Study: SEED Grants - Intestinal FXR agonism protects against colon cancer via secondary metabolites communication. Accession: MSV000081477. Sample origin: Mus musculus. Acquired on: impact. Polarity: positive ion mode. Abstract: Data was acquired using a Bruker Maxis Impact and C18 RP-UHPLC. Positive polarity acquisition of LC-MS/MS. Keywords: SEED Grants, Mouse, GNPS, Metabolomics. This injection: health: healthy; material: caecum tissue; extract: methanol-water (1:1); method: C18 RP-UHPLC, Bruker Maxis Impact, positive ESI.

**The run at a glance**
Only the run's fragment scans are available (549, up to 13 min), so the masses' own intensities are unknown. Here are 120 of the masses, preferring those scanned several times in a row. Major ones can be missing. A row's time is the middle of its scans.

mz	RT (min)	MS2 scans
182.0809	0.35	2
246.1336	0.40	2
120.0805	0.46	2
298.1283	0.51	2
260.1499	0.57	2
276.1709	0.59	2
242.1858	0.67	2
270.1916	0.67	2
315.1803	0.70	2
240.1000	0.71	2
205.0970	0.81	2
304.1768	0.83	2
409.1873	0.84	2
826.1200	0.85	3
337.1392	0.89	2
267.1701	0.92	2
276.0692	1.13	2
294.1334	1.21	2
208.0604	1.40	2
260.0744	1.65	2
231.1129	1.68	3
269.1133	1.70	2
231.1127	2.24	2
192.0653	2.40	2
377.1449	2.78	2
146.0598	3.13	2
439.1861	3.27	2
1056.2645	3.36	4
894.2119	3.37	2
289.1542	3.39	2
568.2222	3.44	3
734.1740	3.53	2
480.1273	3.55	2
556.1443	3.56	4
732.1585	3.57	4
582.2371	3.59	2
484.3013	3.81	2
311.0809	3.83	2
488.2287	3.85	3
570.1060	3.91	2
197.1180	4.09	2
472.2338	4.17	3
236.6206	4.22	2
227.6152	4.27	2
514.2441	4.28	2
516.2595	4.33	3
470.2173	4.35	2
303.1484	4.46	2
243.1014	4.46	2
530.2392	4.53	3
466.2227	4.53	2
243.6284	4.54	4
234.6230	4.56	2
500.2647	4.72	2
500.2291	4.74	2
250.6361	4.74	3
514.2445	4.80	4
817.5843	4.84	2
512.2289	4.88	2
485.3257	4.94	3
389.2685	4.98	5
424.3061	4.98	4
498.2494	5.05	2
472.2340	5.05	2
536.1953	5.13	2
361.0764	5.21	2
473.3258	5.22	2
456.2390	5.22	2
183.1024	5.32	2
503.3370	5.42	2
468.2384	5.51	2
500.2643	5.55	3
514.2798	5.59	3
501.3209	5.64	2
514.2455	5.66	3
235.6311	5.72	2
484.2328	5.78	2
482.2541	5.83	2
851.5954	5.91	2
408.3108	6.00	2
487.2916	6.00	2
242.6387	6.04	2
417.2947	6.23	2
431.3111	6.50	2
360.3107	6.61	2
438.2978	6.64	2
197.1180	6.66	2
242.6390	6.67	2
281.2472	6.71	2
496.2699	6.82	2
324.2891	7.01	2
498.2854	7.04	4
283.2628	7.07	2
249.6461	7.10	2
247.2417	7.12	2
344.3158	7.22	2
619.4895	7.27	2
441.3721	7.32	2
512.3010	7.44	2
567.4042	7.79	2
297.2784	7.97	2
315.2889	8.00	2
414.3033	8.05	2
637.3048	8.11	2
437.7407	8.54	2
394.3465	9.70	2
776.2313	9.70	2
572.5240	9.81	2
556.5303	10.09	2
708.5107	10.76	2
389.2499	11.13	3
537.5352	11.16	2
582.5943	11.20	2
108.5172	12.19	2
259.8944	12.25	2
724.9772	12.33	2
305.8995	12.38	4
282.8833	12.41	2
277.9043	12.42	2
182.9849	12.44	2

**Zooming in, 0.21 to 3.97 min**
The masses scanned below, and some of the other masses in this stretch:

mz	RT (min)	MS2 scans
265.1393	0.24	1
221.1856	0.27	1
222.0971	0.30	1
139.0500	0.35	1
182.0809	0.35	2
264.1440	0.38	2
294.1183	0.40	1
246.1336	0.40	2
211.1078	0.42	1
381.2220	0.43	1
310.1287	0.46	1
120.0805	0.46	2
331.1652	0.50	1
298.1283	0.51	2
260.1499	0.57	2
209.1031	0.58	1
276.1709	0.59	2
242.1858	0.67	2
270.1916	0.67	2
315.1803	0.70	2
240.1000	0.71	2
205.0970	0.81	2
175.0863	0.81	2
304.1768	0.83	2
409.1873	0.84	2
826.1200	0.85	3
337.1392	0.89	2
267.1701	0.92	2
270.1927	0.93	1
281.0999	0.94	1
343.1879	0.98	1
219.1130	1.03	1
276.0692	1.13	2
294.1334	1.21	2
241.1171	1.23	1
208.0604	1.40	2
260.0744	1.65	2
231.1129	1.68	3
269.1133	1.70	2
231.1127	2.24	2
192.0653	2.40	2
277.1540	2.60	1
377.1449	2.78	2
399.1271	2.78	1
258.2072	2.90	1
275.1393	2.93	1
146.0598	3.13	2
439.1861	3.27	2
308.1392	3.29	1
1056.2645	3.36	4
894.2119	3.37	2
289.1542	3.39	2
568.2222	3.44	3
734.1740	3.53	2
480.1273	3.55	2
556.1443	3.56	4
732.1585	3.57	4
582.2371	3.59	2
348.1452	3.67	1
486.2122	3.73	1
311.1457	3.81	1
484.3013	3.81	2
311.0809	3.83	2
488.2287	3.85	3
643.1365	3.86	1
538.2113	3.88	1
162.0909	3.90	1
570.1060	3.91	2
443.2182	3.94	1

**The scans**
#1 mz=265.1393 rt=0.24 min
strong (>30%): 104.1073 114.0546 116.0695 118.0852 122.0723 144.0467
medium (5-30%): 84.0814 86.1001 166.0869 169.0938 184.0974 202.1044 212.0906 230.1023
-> Ion formula probably C10H21N2O6+. A better scan would help confirm this.
Peak formulas, by exact mass: 84.0814 = C5H10N+ | 104.1073 = C5H14NO+ | 114.0546 = C5H8NO2+ | 116.0695 = C5H10NO2+ | 118.0852 = C5H12NO2+ | 122.0723 = C8H10O+• | 212.0906 = C10H14NO4+ | 230.1023 = C10H16NO5+

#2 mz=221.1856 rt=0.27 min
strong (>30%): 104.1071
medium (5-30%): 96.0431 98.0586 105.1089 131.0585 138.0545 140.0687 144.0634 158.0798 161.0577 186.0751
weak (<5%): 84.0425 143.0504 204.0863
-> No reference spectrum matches. Formula: undetermined. Small ions: 104.1071 C5H14NO+. Commonly read as 104.1071 (choline), though other structures fit.

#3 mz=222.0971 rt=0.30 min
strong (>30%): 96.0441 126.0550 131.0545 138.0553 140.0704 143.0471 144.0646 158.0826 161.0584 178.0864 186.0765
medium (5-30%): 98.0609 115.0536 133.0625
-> Tentatively N-acetylglucosamine, CC(=O)NC1C(O)OC(CO)C(O)C1O or a related isomer (C8H15NO6, [M+H]+).
Structure candidates for C8H15NO6 [M+H]+, most likely first: N-acetylglucosamine, CC(=O)NC1C(O)OC(CO)C(O)C1O (0.10) | N-Acetyl-D-Mannosamine, CC(=O)NC(C=O)C(O)C(O)C(O)CO (0.08) | CN(C=O)C1C(O)OC(CO)C(O)C1O (0.04) | none of these (0.78)
Peak formulas, by exact mass: 96.0441 = C5H6NO+ | 126.0550 = C6H8NO2+ | 138.0553 = C7H8NO2+ | 140.0704 = C7H10NO2+ | 144.0646 = C6H10NO3+ | 186.0765 = C8H12NO4+

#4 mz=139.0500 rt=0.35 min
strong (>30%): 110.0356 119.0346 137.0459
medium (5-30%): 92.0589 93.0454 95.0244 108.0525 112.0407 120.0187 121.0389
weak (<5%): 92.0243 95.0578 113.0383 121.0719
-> Likely formula C6H6N2O2 ([M+H]+, ion C6H7N2O2+). Much of the strong signal is not assigned to this ion.

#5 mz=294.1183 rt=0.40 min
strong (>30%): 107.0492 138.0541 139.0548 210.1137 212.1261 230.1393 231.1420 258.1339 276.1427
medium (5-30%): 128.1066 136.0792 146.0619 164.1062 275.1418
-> Ion formula probably C11H20NO8+.

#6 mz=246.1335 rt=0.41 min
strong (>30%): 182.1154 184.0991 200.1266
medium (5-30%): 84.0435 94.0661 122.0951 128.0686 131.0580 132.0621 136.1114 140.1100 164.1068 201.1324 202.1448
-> Ion formula C11H20NO5+; adduct and structure open.

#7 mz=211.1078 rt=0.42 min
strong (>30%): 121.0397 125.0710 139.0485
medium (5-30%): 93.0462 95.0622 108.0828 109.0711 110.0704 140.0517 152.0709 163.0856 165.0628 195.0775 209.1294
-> Likely formula C10H14N2O3 ([M+H]+, ion C10H15N2O3+).
Peak formulas, by exact mass: 121.0397 = C6H5N2O+ | 125.0710 = C6H9N2O+ | 152.0709 = C8H10NO2+ | 163.0856 = C9H11N2O+

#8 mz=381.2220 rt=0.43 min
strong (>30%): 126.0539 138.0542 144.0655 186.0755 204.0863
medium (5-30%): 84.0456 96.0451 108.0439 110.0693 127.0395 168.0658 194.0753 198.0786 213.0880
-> Ion formula probably C16H33N2O8+. Class: Organooxygen compounds.
Peak formulas, by exact mass: 96.0451 = C5H6NO+ | 108.0439 = C6H6NO+ | 126.0539 = C6H8NO2+ | 127.0395 = C6H7O3+ | 138.0542 = C7H8NO2+ | 144.0655 = C6H10NO3+ | 168.0658 = C8H10NO3+ | 186.0755 = C8H12NO4+ | 204.0863 = C8H14NO5+

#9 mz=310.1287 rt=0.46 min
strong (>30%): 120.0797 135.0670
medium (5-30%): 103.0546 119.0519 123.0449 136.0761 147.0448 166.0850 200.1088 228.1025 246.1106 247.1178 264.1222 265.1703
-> Likely formula C15H19NO6 ([M+H]+, ion C15H20NO6+). Class: Carboxylic acids and derivatives.
Peak formulas, by exact mass: 103.0546 = C8H7+ | 120.0797 = C8H10N+ | 135.0670 = C8H9NO+• | 136.0761 = C8H10NO+ | 166.0850 = C9H12NO2+ | 264.1222 = C14H18NO4+

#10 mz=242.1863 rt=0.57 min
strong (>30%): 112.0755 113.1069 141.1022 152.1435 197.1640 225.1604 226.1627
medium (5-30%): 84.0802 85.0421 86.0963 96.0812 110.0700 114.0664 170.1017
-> Likely formula C12H23N3O2 ([M+H]+, ion C12H24N3O2+).
Structure candidates for C12H23N3O2 [M+H]+, most likely first: 3-(4-aminobutyl)-6-(2-methylpropyl)piperazine-2,5-dione, CC(C)CC1NC(=O)C(CCCCN)NC1=O (0.24) | 3-(4-aminobutyl)-6-[(2S)-butan-2-yl]piperazine-2,5-dione, CCC(C)C1NC(=O)C(CCCCN)NC1=O (in silico) (0.06) | none of these (0.70)
Peak formulas, by exact mass: 84.0802 = C5H10N+ | 86.0963 = C5H12N+ | 96.0812 = C6H10N+ | 112.0755 = C6H10NO+ | 113.1069 = C6H13N2+ | 114.0664 = C4H8N3O+ | 141.1022 = C7H13N2O+ | 152.1435 = C10H18N+ | 197.1640 = C11H21N2O+

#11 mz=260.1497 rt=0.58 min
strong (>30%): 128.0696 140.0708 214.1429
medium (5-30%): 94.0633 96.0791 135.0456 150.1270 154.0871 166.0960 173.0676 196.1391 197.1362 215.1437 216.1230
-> Ion formula C12H22NO5+; adduct and structure open. Class: Carboxylic acids and derivatives.
Peak formulas, by exact mass: 128.0696 = C6H10NO2+ | 140.0708 = C7H10NO2+ | 150.1270 = C10H16N+ | 214.1429 = C11H20NO3+ | 216.1230 = C10H18NO4+

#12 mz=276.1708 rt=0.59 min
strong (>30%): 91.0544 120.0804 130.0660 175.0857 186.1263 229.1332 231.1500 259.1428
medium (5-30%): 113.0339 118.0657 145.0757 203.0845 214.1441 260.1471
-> Likely formula C15H21N3O2 ([M+H]+, ion C15H22N3O2+). Class: Carboxylic acids and derivatives.
Structure candidates for C15H21N3O2 [M+H]+, most likely first: 3-(4-aminobutyl)-6-benzylpiperazine-2,5-dione, NCCCCC1NC(=O)C(Cc2ccccc2)NC1=O (0.17) | CC(C)(N)CC1NC(=O)C(Cc2ccccc2)NC1=O (in silico) (0.05) | none of these (0.78)
Peak formulas, by exact mass: 91.0544 = C7H7+ | 113.0339 = C4H5N2O2+ | 118.0657 = C8H8N+ | 120.0804 = C8H10N+ | 145.0757 = C9H9N2+ | 175.0857 = C10H11N2O+ | 186.1263 = C13H16N+ | 229.1332 = C14H17N2O+ | 259.1428 = C15H19N2O2+

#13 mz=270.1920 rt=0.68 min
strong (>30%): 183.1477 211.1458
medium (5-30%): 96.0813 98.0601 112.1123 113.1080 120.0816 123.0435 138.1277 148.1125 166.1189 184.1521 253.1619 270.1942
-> Ion formula probably C12H24N5O2+.

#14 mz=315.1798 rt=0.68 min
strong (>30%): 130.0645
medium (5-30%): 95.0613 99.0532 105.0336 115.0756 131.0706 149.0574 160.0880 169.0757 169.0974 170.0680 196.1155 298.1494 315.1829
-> Likely formula C17H22N4O2 ([M+H]+, ion C17H23N4O2+). A better scan would help confirm this.
Peak formulas, by exact mass: 105.0336 = C7H5O+ | 115.0756 = C6H11O2+ | 130.0645 = C9H8N+ | 169.0757 = C11H9N2+ | 169.0974 = C8H13N2O2+ | 315.1829 = C17H23N4O2+ precursor

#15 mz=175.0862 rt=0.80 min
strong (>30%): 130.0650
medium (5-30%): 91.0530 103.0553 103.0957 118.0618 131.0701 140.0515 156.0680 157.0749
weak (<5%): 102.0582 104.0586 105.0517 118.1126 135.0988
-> Likely formula C10H10N2O ([M+H]+, ion C10H11N2O+). A better scan would help confirm this.
Structure candidates for C10H10N2O [M+H]+, most likely first: 2-amino-1-(1H-indol-3-yl)ethanone, NCC(=O)c1c[nH]c2ccccc12 (0.31) | none of these (0.69)
Peak formulas, by exact mass: 91.0530 = C7H7+ | 130.0650 = C9H8N+ | 156.0680 = C10H8N2+• | 157.0749 = C10H9N2+

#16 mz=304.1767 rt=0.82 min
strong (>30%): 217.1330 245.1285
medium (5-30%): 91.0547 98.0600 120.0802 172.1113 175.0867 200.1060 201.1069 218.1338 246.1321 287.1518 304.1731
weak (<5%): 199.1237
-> [M+H]+ of C15H21N5O2; probably N=C(N)NCCCC1NC(=O)C(Cc2ccccc2)NC1=O or a near isomer. Class: Carboxylic acids and derivatives.
Peak formulas, by exact mass: 91.0547 = C7H7+ | 98.0600 = C5H8NO+ | 120.0802 = C8H10N+ | 172.1113 = C12H14N+ | 175.0867 = C10H11N2O+ | 200.1060 = C13H14NO+ | 217.1330 = C13H17N2O+ | 245.1285 = C14H17N2O2+ | 304.1731 = C15H22N5O2+ precursor

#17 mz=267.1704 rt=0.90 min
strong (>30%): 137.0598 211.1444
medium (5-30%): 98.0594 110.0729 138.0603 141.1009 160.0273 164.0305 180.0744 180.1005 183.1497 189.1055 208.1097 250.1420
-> Likely formula C14H22N2O3 ([M+H]+, ion C14H23N2O3+).
Peak formulas, by exact mass: 98.0594 = C5H8NO+ | 137.0598 = C8H9O2+ | 180.1005 = C10H14NO2+ | 183.1497 = C10H19N2O+ | 211.1444 = C11H19N2O2+ | 250.1420 = C14H20NO3+

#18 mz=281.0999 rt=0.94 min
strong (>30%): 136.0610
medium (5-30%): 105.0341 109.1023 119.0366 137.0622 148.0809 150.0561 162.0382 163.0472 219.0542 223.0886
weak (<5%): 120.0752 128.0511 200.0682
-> Likely formula C10H12N6O4 ([M+H]+, ion C10H13N6O4+). A better scan would help confirm this.
Structure candidates for C10H12N6O4 [M+H]+, most likely first: 3-hydroxy-2-(7H-purin-6-ylcarbamoylamino)butanoic acid, CC(O)C(NC(=O)Nc1ncnc2nc[nH]c12)C(=O)O (0.19) | 5-(6-aminopurin-9-yl)-3,4-dihydroxyoxolane-2-carboxamide, NC(=O)C1OC(n2cnc3c(N)ncnc32)C(O)C1O (0.05) | none of these (0.76)
Peak formulas, by exact mass: 119.0366 = C7H5NO+•

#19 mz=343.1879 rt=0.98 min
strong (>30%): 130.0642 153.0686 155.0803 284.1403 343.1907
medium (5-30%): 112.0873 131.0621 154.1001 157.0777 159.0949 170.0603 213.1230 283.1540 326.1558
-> Likely formula C17H22N6O2 ([M+H]+, ion C17H23N6O2+). A better scan would help confirm this.
Peak formulas, by exact mass: 112.0873 = C5H10N3+ | 130.0642 = C9H8N+ | 153.0686 = C12H9+ | 155.0803 = C7H11N2O2+ | 170.0603 = C11H8NO+ | 283.1540 = C16H19N4O+ | 343.1907 = C17H23N6O2+ precursor

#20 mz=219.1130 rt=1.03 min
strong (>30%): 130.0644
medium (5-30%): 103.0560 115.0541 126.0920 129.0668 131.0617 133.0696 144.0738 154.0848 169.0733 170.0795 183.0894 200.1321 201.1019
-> Likely formula C12H14N2O2 ([M+H]+, ion C12H15N2O2+).
Peak formulas, by exact mass: 115.0541 = C9H7+ | 130.0644 = C9H8N+ | 201.1019 = C12H13N2O+

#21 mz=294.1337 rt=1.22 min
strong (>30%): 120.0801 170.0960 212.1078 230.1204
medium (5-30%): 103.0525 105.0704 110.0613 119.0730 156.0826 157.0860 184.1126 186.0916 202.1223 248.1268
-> Ion formula probably C15H20NO5+. A better scan would help confirm this.
Peak formulas, by exact mass: 105.0704 = C8H9+ | 119.0730 = C8H9N+• | 120.0801 = C8H10N+ | 157.0860 = C8H13O3+ | 170.0960 = C12H12N+ | 186.0916 = C12H12NO+ | 202.1223 = C13H16NO+ | 248.1268 = C14H18NO3+

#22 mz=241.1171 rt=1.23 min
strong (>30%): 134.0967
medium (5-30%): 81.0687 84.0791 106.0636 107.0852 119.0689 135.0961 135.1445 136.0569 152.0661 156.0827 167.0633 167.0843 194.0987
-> Ion formula probably C11H17N2O4+. A better scan would help confirm this.
Peak formulas, by exact mass: 81.0687 = C6H9+ | 107.0852 = C8H11+ | 134.0967 = C9H12N+

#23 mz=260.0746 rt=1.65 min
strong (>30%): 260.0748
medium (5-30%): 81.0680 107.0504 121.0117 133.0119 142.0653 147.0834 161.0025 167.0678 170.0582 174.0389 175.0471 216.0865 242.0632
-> Ion formula probably C14H14NO2S+. A better scan would help confirm this.

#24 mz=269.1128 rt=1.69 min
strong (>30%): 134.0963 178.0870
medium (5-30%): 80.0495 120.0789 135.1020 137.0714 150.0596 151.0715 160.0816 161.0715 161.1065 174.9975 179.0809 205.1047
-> Ion formula probably C12H17N2O5+.

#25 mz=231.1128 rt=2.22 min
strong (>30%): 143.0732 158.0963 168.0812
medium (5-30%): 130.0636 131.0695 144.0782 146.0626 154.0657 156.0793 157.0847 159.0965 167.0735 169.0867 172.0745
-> [M+H]+ of C13H14N2O2, probably Tetrahydroharman-3-carboxylic acid, CC1NC(C(=O)O)Cc2c1[nH]c1ccccc21. Class: Harmala alkaloids. A better scan would help confirm this.
Structure candidates for C13H14N2O2 [M+H]+, most likely first: Tetrahydroharman-3-carboxylic acid, CC1NC(C(=O)O)Cc2c1[nH]c1ccccc21 (0.80) | none of these (0.20)
Peak formulas, by exact mass: 143.0732 = C10H9N+• | 154.0657 = C11H8N+ | 158.0963 = C11H12N+ | 168.0812 = C12H10N+ | 172.0745 = C11H10NO+

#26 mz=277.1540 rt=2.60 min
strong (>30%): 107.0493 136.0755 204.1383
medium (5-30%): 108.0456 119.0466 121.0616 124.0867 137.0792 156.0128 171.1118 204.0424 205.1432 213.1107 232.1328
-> Tentatively Cyclo(Tyr-Leu), CC(C)CC1NC(=O)C(Cc2ccc(O)cc2)NC1=O or a related isomer (C15H20N2O3, [M+H]+). A better scan would help confirm this.
Structure candidates for C15H20N2O3 [M+H]+, most likely first: Cyclo(Tyr-Leu), CC(C)CC1NC(=O)C(Cc2ccc(O)cc2)NC1=O (0.42) | CCC(C)C1NC(=O)C(Cc2ccc(O)cc2)NC1=O (0.06) | none of these (0.52)
Peak formulas, by exact mass: 107.0493 = C7H7O+ | 136.0755 = C8H10NO+ | 171.1118 = C8H15N2O2+ | 204.1383 = C13H18NO+ | 232.1328 = C14H18NO2+

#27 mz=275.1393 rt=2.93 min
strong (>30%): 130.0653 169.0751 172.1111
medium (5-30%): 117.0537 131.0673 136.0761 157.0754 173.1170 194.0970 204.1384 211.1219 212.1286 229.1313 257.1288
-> Likely formula C15H18N2O3 ([M+H]+, ion C15H19N2O3+).
Peak formulas, by exact mass: 117.0537 = C5H9O3+ | 130.0653 = C9H8N+ | 136.0761 = C8H10NO+ | 157.0754 = C10H9N2+ | 169.0751 = C11H9N2+ | 172.1111 = C12H14N+ | 204.1384 = C13H18NO+ | 211.1219 = C14H15N2+ | 257.1288 = C15H17N2O2+

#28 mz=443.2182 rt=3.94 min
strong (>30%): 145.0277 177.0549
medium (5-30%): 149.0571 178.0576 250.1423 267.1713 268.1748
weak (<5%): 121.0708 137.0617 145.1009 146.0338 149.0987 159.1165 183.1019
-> Ion formula C24H31N2O6+; adduct and structure open. Class: Cinnamic acids and derivatives.
Peak formulas, by exact mass: 145.0277 = C9H5O2+ | 177.0549 = C10H9O3+ | 183.1019 = C10H15O3+ | 250.1423 = C14H20NO3+

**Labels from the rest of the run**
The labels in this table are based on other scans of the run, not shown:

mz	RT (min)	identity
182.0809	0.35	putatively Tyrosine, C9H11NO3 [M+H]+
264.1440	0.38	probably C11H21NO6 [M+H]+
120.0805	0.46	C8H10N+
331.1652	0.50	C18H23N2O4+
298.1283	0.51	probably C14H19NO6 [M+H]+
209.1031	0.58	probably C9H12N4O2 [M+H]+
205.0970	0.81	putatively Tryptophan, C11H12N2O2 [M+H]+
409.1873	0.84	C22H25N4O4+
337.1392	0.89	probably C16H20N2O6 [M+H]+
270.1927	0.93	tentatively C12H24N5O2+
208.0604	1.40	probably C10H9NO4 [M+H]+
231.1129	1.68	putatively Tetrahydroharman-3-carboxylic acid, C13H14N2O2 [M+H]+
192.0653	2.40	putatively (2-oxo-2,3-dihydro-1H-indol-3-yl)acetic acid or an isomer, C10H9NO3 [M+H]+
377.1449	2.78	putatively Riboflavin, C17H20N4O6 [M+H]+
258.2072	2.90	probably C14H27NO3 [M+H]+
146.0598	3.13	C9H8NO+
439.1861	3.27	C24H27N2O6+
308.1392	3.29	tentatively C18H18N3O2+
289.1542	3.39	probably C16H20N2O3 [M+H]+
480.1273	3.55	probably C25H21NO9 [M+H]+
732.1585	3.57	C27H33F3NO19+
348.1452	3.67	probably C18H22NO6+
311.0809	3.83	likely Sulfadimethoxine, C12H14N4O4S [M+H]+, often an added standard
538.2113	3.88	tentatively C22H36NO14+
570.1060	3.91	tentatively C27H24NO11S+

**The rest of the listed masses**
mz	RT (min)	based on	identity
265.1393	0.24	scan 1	tentatively C10H21N2O6+
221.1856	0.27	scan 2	not assigned
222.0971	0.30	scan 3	tentatively N-acetylglucosamine or an isomer, C8H15NO6 [M+H]+
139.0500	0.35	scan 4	probably C6H6N2O2 [M+H]+ (the spectrum may be mixed)
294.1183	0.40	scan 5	tentatively C11H20NO8+
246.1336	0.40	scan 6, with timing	probably [M+H-H2O]+ of the molecule that gives 264.1440 (C11H21NO6)
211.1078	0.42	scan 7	probably C10H14N2O3 [M+H]+
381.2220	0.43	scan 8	tentatively C16H33N2O8+
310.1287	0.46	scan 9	probably C15H19NO6 [M+H]+
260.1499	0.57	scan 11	C12H22NO5+
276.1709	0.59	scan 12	probably C15H21N3O2 [M+H]+
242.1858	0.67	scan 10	probably C12H23N3O2 [M+H]+
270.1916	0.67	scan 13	tentatively C12H24N5O2+
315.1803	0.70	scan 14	probably C17H22N4O2 [M+H]+
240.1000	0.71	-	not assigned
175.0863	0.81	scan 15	probably C10H10N2O [M+H]+
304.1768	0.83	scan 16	likely N=C(N)NCCCC1NC(=O)C(Cc2ccccc2)NC1=O or an isomer, C15H21N5O2 [M+H]+
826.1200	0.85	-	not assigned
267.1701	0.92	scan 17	probably C14H22N2O3 [M+H]+
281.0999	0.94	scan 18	probably C10H12N6O4 [M+H]+
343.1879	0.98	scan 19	probably C17H22N6O2 [M+H]+
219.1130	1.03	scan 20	probably C12H14N2O2 [M+H]+
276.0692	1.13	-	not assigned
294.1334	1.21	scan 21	tentatively C15H20NO5+
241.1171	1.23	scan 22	tentatively C11H17N2O4+
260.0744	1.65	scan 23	tentatively C14H14NO2S+
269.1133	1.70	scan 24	tentatively C12H17N2O5+
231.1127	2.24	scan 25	likely Tetrahydroharman-3-carboxylic acid, C13H14N2O2 [M+H]+
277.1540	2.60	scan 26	tentatively Cyclo(Tyr-Leu) or an isomer, C15H20N2O3 [M+H]+
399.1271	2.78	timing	probably [M+Na]+ of the molecule that gives 377.1449 (putatively Riboflavin)
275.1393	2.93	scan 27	probably C15H18N2O3 [M+H]+
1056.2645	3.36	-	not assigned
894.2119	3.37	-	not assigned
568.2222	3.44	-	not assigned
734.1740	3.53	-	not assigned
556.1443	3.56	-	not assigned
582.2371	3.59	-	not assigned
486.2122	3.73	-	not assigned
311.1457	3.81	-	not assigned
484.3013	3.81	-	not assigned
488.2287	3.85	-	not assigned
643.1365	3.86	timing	probably [2M+Na]+ of the molecule that gives 311.0809 (likely Sulfadimethoxine), often an added standard
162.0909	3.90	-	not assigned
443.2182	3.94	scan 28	C24H31N2O6+

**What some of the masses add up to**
- At 0.38 min, 2 masses probably come from one molecule, C11H21NO6: 264.1440 [M+H]+ and 246.1336 [M+H-H2O]+.
- At 2.78 min, 2 masses probably come from one molecule, putatively Riboflavin (C17H20N4O6): 377.1449 [M+H]+ and 399.1271 [M+Na]+.
- At 3.83 min, 2 masses probably come from one molecule, likely Sulfadimethoxine (C12H14N4O4S), often an added standard: 311.0809 [M+H]+ and 643.1365 [2M+Na]+.